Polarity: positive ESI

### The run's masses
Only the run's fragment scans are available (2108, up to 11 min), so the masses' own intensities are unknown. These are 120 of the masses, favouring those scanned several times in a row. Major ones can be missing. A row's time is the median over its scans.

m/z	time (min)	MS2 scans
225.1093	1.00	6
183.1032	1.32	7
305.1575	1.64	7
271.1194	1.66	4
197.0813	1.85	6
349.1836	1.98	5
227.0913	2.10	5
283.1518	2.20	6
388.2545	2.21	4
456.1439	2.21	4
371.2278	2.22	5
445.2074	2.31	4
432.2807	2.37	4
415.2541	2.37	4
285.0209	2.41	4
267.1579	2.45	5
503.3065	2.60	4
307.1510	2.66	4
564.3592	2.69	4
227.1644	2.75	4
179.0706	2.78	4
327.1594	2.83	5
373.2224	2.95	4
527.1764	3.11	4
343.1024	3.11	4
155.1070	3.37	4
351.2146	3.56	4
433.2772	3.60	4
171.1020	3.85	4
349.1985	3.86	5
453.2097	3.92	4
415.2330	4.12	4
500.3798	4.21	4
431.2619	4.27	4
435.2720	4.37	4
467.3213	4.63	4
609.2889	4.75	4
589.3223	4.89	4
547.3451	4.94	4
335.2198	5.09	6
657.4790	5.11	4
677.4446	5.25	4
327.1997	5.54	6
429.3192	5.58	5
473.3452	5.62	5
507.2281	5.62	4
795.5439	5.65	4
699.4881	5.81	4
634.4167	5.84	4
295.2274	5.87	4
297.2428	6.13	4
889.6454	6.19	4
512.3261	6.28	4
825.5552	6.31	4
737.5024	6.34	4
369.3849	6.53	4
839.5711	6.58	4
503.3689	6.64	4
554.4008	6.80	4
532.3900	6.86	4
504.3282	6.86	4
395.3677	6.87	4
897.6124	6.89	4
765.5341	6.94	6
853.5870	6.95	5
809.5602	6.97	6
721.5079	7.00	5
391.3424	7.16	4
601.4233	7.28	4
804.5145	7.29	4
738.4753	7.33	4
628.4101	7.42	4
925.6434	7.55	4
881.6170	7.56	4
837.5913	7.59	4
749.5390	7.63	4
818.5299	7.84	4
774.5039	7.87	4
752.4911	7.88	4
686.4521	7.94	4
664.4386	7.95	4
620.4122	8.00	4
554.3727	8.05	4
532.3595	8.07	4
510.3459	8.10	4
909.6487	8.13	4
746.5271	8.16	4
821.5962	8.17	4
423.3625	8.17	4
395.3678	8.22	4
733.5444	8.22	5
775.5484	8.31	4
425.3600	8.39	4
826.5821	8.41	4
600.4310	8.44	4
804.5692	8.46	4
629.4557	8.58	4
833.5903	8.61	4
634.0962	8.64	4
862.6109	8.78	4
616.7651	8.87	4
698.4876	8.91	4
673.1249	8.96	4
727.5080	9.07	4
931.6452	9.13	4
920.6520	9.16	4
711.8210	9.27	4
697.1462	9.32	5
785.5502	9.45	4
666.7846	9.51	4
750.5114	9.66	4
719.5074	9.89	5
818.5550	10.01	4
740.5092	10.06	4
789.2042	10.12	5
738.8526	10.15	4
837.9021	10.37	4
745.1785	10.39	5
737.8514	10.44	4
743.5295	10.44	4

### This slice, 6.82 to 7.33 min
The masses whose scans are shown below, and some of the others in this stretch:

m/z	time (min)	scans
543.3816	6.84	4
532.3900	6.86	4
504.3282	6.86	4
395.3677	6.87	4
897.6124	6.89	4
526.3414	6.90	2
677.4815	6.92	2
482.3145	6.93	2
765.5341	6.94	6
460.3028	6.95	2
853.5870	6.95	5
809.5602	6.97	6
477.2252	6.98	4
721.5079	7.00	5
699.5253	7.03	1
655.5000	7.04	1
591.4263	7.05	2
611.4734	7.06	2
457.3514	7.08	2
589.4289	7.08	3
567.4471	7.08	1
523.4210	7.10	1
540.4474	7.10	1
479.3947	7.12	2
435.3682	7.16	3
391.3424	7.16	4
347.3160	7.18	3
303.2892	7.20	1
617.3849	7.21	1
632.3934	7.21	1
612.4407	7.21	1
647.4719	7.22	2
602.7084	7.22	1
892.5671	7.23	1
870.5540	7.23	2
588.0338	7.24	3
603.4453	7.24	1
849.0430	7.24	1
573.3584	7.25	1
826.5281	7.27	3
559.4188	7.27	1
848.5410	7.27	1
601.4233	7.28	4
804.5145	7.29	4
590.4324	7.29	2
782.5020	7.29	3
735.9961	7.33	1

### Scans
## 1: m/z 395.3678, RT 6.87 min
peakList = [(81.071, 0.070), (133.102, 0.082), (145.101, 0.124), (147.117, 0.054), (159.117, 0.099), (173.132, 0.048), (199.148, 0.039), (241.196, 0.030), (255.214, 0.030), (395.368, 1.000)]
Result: Tentative composition C29H47+. (p = 0.88). Likely class: Steroids and steroid derivatives.
Peaks: 133.102 C10H13+ | 145.101 C11H13+ | 147.117 C11H15+ | 159.117 C12H15+ | 173.132 C13H17+ | 199.148 C15H19+ (loss of C14H28) | 241.196 C18H25+ (loss of C11H22) | 395.368 C29H47+ (precursor)
Candidates, with the chance of each: Ikshusterol, CCC(CCC(C)C1CCC2C3C(O)C=C4CC(O)CCC4(C)C3CCC12C)C(C)C as [M+H-2H2O]+ 0.19 | Stigmast-4-ene-3,6-diol, CCC(CCC(C)C1CCC2C3CC(O)C4=CC(O)CCC4(C)C3CCC12C)C(C)C as [M+H-2H2O]+ 0.04 | CCC(CCC(C)C1CCC2C3C=CC4=CC=CCC4(C)C3CCC12C)C(C)C as [M+H]+ 0.04 | none of these 0.73

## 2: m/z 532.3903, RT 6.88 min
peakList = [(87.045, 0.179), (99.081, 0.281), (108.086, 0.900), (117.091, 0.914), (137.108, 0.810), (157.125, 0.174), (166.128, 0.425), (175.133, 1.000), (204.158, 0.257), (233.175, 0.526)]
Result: By mass alone: 137.108 C8H13N2+, 99.081 C6H11O+. No confident formula. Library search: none.

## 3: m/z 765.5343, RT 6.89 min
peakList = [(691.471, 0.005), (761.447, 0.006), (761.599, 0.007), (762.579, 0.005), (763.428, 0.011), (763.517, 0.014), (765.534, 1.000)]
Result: Tentative composition C38H78NaO13+. This ion alone may not settle the call.

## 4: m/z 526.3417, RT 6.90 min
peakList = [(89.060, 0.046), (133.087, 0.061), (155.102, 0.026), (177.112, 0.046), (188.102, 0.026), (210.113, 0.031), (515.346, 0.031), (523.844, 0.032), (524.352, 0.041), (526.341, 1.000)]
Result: By mass alone: 89.060 C4H9O2+. Commonly read as 89.060 (polyethylene glycol unit), though other structures fit. No confident formula. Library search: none.

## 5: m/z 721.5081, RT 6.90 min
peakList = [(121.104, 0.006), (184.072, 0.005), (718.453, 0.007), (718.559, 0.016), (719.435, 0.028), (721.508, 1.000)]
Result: Tentative composition C36H74NaO12+. This ion alone may not settle the call.

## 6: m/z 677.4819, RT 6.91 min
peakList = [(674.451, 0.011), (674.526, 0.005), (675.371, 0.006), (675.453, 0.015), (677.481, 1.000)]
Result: Composition C34H70NaO11+; not identified further. This ion alone may not settle the call.

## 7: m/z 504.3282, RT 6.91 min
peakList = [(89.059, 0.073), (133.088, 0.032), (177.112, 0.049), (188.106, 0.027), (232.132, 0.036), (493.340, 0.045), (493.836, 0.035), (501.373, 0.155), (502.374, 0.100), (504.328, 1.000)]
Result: By mass alone: 89.059 C4H9O2+. Commonly read as 89.059 (polyethylene glycol unit), though other structures fit. No confident formula. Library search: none.

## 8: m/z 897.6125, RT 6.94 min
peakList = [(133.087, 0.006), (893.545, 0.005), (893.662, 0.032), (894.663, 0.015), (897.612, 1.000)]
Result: Tentative composition C44H90NaO16+. This ion alone may not settle the call.

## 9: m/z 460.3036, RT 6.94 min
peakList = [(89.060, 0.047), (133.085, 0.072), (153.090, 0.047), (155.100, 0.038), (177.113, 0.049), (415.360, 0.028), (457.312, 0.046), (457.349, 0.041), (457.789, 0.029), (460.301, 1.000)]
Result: No confident formula. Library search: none.

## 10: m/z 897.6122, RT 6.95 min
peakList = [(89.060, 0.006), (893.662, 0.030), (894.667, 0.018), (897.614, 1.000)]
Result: Tentative composition C44H90NaO16+. This ion alone may not settle the call.

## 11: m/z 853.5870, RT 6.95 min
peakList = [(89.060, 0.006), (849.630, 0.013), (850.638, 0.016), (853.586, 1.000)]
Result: Tentative composition C42H86NaO15+. This ion alone may not settle the call.

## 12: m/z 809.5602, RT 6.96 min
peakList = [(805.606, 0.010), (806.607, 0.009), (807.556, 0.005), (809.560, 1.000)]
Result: Tentative composition C40H82NaO14+. This ion alone may not settle the call.

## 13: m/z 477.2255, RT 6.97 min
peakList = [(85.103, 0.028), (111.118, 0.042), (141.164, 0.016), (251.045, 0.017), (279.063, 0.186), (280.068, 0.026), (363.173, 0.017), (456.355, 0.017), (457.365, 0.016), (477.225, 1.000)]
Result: Tentative composition C27H34NaO6+. (p = 0.68).
Peaks: 141.164 C10H21+ | 477.225 C27H34NaO6+ (precursor)
Candidates for C27H34O6 [M+Na]+, with the chance of each: CC(C)C(=O)OCC(C)(C)C(OC(=O)c1ccccc1C(=O)OCc1ccccc1)C(C)C 0.38 | CC(COC(=O)C(C)C)CC(C)(C)COC(=O)c1ccccc1C(=O)OCc1ccccc1 0.08 | CCC(OC(=O)C(C)C)C(C)C(C)(C)OC(=O)c1ccccc1C(=O)OCc1ccccc1 0.06 | CCC(OC(=O)c1ccccc1C(=O)OCc1ccccc1)C(C)C(C)(C)OC(=O)C(C)C 0.03 | none of these 0.45

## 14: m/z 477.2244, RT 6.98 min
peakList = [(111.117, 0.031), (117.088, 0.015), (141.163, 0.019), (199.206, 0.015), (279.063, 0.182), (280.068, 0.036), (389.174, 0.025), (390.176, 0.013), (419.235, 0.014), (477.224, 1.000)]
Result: By mass alone: 141.163 C10H21+, 111.117 C8H15+. No confident formula. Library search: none.

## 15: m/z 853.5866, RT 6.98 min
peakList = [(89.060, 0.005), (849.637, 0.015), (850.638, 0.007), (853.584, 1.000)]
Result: Tentative composition C42H86NaO15+. This ion alone may not settle the call.

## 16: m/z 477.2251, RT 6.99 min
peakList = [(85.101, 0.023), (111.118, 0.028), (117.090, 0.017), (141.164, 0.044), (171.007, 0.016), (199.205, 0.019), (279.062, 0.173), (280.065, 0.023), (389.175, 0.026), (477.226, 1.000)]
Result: [M+Na]+ of C27H34O6; a weak lead is CC(C)C(=O)OCC(C)(C)C(OC(=O)c1ccccc1C(=O)OCc1ccccc1)C(C)C or something close to it. (p = 0.51). Likely class: Benzene and substituted derivatives.
Peaks: 85.101 C6H13+ | 117.090 C6H13O2+ | 141.164 C10H21+ | 199.205 C13H27O+ | 279.062 C15H12NaO4+ (loss of C12H22O2) | 389.175 C25H25O4+ | 477.226 C27H34NaO6+ (precursor)

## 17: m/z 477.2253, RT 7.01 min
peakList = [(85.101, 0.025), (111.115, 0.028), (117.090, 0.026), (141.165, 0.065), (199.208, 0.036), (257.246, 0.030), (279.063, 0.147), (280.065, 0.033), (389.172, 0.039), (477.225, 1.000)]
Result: Tentative composition C27H34NaO6+. (p = 0.59). Likely class: Benzene and substituted derivatives.
Peaks: 85.101 C6H13+ | 117.090 C6H13O2+ | 279.063 C15H12NaO4+ (loss of C12H22O2) | 389.172 C23H26NaO4+ (loss of C4H8O2) | 477.225 C27H34NaO6+ (precursor)
Candidates for C27H34O6 [M+Na]+, with the chance of each: CC(C)C(=O)OCC(C)(C)C(OC(=O)c1ccccc1C(=O)OCc1ccccc1)C(C)C 0.38 | none of these 0.62

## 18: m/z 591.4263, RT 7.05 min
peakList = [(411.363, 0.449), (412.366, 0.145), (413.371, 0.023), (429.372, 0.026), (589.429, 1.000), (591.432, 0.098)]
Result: Ion C35H59O7+, likely [M+H]+ of C35H58O7; structure open. Some main peaks are unassigned, so the spectrum may be mixed.

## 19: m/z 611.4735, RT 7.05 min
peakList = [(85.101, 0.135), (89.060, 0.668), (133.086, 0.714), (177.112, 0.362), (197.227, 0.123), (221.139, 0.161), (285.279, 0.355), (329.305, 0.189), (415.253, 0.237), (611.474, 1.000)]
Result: Likely CCCCCCCCCCCCCCOCCOCCOCCOCCOCCOCCOCCOCCOCCO or a close isomer (C32H66O10, [M+H]+). (p = 0.71). Likely class: Organooxygen compounds.
Peaks: 85.101 C6H13+ | 89.060 C4H9O2+ | 133.086 C6H13O3+ | 177.112 C8H17O4+ | 197.227 C14H29+ | 221.139 C10H21O5+ | 285.279 C18H37O2+ | 329.305 C20H41O3+ | 415.253 C18H39O10+ (loss of C14H28) | 611.474 C32H67O10+ (precursor)

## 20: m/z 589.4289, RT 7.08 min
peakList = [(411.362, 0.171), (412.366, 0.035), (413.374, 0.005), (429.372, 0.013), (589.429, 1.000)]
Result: Tentative composition C30H62NaO9+. This ion alone may not settle the call.

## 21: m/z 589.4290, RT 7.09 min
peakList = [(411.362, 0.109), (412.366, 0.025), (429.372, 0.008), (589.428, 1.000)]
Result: Tentative composition C30H62NaO9+. This ion alone may not settle the call.

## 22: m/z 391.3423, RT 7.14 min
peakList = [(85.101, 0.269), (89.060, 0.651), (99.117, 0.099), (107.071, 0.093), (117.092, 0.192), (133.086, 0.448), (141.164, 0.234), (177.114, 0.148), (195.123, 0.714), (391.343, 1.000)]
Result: Ion C22H47O5+, likely [M+H]+ of C22H46O5; structure open. (p = 0.98).
Peaks: 85.101 C6H13+ | 99.117 C7H15+ | 141.164 C10H21+
Candidates for C22H46O5 [M+H]+, with the chance of each: 2-[2-[2-(2-tetradecoxyethoxy)ethoxy]ethoxy]ethanol, CCCCCCCCCCCCCCOCCOCCOCCOCCO 0.48 | none of these 0.52

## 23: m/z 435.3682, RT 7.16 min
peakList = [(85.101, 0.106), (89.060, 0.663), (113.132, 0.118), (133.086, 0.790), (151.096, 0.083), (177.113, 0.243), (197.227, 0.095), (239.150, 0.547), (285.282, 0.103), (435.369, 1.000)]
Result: Ion C24H51O6+, likely [M+H]+ of C24H50O6; structure open. This scan alone may not settle the call. (p = 0.81).
Peaks: 85.101 C6H13+ | 113.132 C8H17+ | 151.096 C6H15O4+ | 435.369 C24H51O6+ (precursor)
Candidates for C24H50O6 [M+H]+, with the chance of each: CCCCCCCCCCCCCCOCCOCCOCCOCCOCCO 0.31 | CCCCCCCCOCCOCCOCCOCCOCCOCCCCCC 0.14 | none of these 0.55

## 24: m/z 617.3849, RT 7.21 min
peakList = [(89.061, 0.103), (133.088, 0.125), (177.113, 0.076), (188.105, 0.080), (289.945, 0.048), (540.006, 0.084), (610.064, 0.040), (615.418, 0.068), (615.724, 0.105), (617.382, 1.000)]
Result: No confident formula. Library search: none.

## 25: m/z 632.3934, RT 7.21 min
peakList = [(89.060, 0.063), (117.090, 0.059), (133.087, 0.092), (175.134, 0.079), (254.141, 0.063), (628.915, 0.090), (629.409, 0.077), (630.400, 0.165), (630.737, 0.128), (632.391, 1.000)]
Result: By mass alone: 89.060 C4H9O2+. Commonly read as 89.060 (polyethylene glycol unit), though other structures fit. No confident formula. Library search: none.

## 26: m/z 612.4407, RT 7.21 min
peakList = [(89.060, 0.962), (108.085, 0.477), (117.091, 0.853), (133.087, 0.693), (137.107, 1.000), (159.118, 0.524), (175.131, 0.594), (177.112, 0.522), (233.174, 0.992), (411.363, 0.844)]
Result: By mass alone: 137.107 C8H13N2+, 117.091 C6H13O2+, 89.060 C4H9O2+. Commonly read as 89.060 (polyethylene glycol unit), though other structures fit. No confident formula. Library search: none.

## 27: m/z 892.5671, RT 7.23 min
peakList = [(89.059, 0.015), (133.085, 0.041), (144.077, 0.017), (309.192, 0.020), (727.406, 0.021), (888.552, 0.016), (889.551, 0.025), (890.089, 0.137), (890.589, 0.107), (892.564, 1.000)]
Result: By mass alone: 144.077 C5H10N3O2+, 89.059 C4H9O2+. No confident formula. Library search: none.

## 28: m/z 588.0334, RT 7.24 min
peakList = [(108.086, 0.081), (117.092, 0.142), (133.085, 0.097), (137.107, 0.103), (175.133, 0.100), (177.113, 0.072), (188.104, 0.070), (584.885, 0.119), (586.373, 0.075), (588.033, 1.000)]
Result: By mass alone: 137.107 C8H13N2+. No confident formula. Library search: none.

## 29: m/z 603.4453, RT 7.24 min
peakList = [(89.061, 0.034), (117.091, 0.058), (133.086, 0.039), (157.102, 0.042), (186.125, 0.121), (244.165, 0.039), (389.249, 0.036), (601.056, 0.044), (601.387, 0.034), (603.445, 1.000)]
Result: Tentative composition C31H64NaO9+.

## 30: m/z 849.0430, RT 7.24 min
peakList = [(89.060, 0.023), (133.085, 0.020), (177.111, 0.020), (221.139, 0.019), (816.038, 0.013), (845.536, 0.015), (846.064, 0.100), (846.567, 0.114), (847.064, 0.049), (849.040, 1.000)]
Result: By mass alone: 89.060 C4H9O2+. Commonly read as 89.060 (polyethylene glycol unit), though other structures fit. No confident formula. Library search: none.

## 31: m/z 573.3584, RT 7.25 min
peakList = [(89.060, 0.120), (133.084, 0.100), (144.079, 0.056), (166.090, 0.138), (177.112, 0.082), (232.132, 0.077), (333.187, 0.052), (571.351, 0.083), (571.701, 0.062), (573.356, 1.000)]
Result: By mass alone: 89.060 C4H9O2+. Commonly read as 89.060 (polyethylene glycol unit), though other structures fit. No confident formula. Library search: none.

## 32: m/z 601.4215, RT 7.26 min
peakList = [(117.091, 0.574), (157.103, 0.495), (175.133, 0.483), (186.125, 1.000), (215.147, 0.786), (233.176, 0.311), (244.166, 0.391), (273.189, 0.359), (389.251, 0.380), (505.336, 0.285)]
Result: By mass alone: 117.091 C6H13O2+. No confident formula. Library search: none.

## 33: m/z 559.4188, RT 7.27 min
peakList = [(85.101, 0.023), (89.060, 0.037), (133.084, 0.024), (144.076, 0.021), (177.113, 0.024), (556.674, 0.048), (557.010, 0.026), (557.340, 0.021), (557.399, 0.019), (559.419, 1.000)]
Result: Tentative composition C29H60NaO8+. This scan alone may not settle the call.

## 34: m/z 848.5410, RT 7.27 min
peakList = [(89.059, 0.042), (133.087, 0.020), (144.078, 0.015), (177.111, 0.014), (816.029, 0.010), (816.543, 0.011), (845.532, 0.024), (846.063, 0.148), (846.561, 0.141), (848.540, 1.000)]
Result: By mass alone: 89.059 C4H9O2+. Commonly read as 89.059 (polyethylene glycol unit), though other structures fit. No confident formula. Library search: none.

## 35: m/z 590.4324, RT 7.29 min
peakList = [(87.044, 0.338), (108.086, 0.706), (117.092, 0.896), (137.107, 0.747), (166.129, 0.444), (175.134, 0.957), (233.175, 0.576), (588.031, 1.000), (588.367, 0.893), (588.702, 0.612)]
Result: By mass alone: 137.107 C8H13N2+, 87.044 C4H7O2+. No confident formula. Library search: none.

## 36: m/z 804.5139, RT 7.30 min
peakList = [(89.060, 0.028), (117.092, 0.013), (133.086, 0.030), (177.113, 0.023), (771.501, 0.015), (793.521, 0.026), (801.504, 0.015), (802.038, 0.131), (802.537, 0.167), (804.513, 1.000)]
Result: By mass alone: 133.086 C6H13O3+, 89.060 C4H9O2+. Commonly read as 133.086 (polyethylene glycol unit), 89.060 (polyethylene glycol unit), though other structures fit. No confident formula. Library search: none.

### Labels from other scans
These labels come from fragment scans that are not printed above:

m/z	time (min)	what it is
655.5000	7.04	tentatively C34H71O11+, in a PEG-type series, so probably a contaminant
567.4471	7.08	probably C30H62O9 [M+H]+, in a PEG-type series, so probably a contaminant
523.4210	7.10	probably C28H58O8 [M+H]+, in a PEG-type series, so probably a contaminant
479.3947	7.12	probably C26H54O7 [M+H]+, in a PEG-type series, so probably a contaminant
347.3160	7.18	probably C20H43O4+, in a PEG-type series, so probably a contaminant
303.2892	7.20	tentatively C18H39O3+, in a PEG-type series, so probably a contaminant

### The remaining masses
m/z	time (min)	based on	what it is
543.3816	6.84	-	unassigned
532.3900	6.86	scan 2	unassigned
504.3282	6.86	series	probably an ethoxylated polymer, in a series with steps of C2H4O
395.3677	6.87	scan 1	tentatively C29H47+
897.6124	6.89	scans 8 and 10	tentatively C44H90NaO16+
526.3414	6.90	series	probably an ethoxylated polymer, in a series with steps of C2H4O
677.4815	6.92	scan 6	probably C34H70NaO11+
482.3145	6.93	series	probably an ethoxylated polymer, in a series with steps of C2H4O
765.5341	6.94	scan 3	tentatively C38H78NaO13+
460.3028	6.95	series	probably an ethoxylated polymer, in a series with steps of C2H4O
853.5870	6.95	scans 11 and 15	tentatively C42H86NaO15+
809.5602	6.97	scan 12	tentatively C40H82NaO14+
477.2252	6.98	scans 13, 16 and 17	tentatively CC(C)C(=O)OCC(C)(C)C(OC(=O)c1ccccc1C(=O)OCc1ccccc1)C(C)C or an isomer, C27H34O6 [M+Na]+, usually a lab contaminant
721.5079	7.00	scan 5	tentatively C36H74NaO12+
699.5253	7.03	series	probably an ethoxylated polymer, in a series with steps of C2H4O
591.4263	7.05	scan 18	probably C35H58O7 [M+H]+ (the spectrum may be mixed)
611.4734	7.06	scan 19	likely CCCCCCCCCCCCCCOCCOCCOCCOCCOCCOCCOCCOCCOCCO or an isomer, C32H66O10 [M+H]+, usually a lab contaminant
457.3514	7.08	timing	probably [M+Na]+ of the molecule that gives 435.3682 (C24H50O6), in a PEG-type series, so probably a contaminant
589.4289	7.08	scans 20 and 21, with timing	probably [M+Na]+ of the molecule that gives 567.4471 (C30H62O9), in a PEG-type series, so probably a contaminant
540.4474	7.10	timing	probably [M+NH4]+ of the molecule that gives 523.4210 (C28H58O8), in a PEG-type series, so probably a contaminant
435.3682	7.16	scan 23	probably C24H50O6 [M+H]+, in a PEG-type series, so probably a contaminant
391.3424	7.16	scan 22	probably C22H46O5 [M+H]+, in a PEG-type series, so probably a contaminant
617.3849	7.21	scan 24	unassigned
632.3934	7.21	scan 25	unassigned
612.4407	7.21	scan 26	unassigned
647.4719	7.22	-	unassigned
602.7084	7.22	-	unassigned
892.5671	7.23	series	probably an ethoxylated polymer, in a series with steps of C2H4O
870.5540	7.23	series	probably an ethoxylated polymer, in a series with steps of C2H4O
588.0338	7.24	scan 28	unassigned
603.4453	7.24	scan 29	tentatively C31H64NaO9+
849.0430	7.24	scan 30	unassigned
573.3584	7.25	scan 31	unassigned
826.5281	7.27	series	probably an ethoxylated polymer, in a series with steps of C2H4O
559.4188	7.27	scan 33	tentatively C29H60NaO8+
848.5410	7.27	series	probably an ethoxylated polymer, in a series with steps of C2H4O
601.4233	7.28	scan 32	unassigned
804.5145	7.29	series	probably an ethoxylated polymer, in a series with steps of C2H4O
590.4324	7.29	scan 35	unassigned
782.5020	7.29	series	probably an ethoxylated polymer, in a series with steps of C2H4O
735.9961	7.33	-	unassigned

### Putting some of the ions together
- At 7.08 min, 2 masses probably come from one molecule, C30H62O9, in a PEG-type series, so probably a contaminant: 567.4471 [M+H]+ and 589.4289 [M+Na]+.
- At 7.10 min, 2 masses probably come from one molecule, C28H58O8, in a PEG-type series, so probably a contaminant: 523.4210 [M+H]+ and 540.4474 [M+NH4]+.
- At 7.16 min, 2 masses probably come from one molecule, C24H50O6, in a PEG-type series, so probably a contaminant: 435.3682 [M+H]+ and 457.3514 [M+Na]+.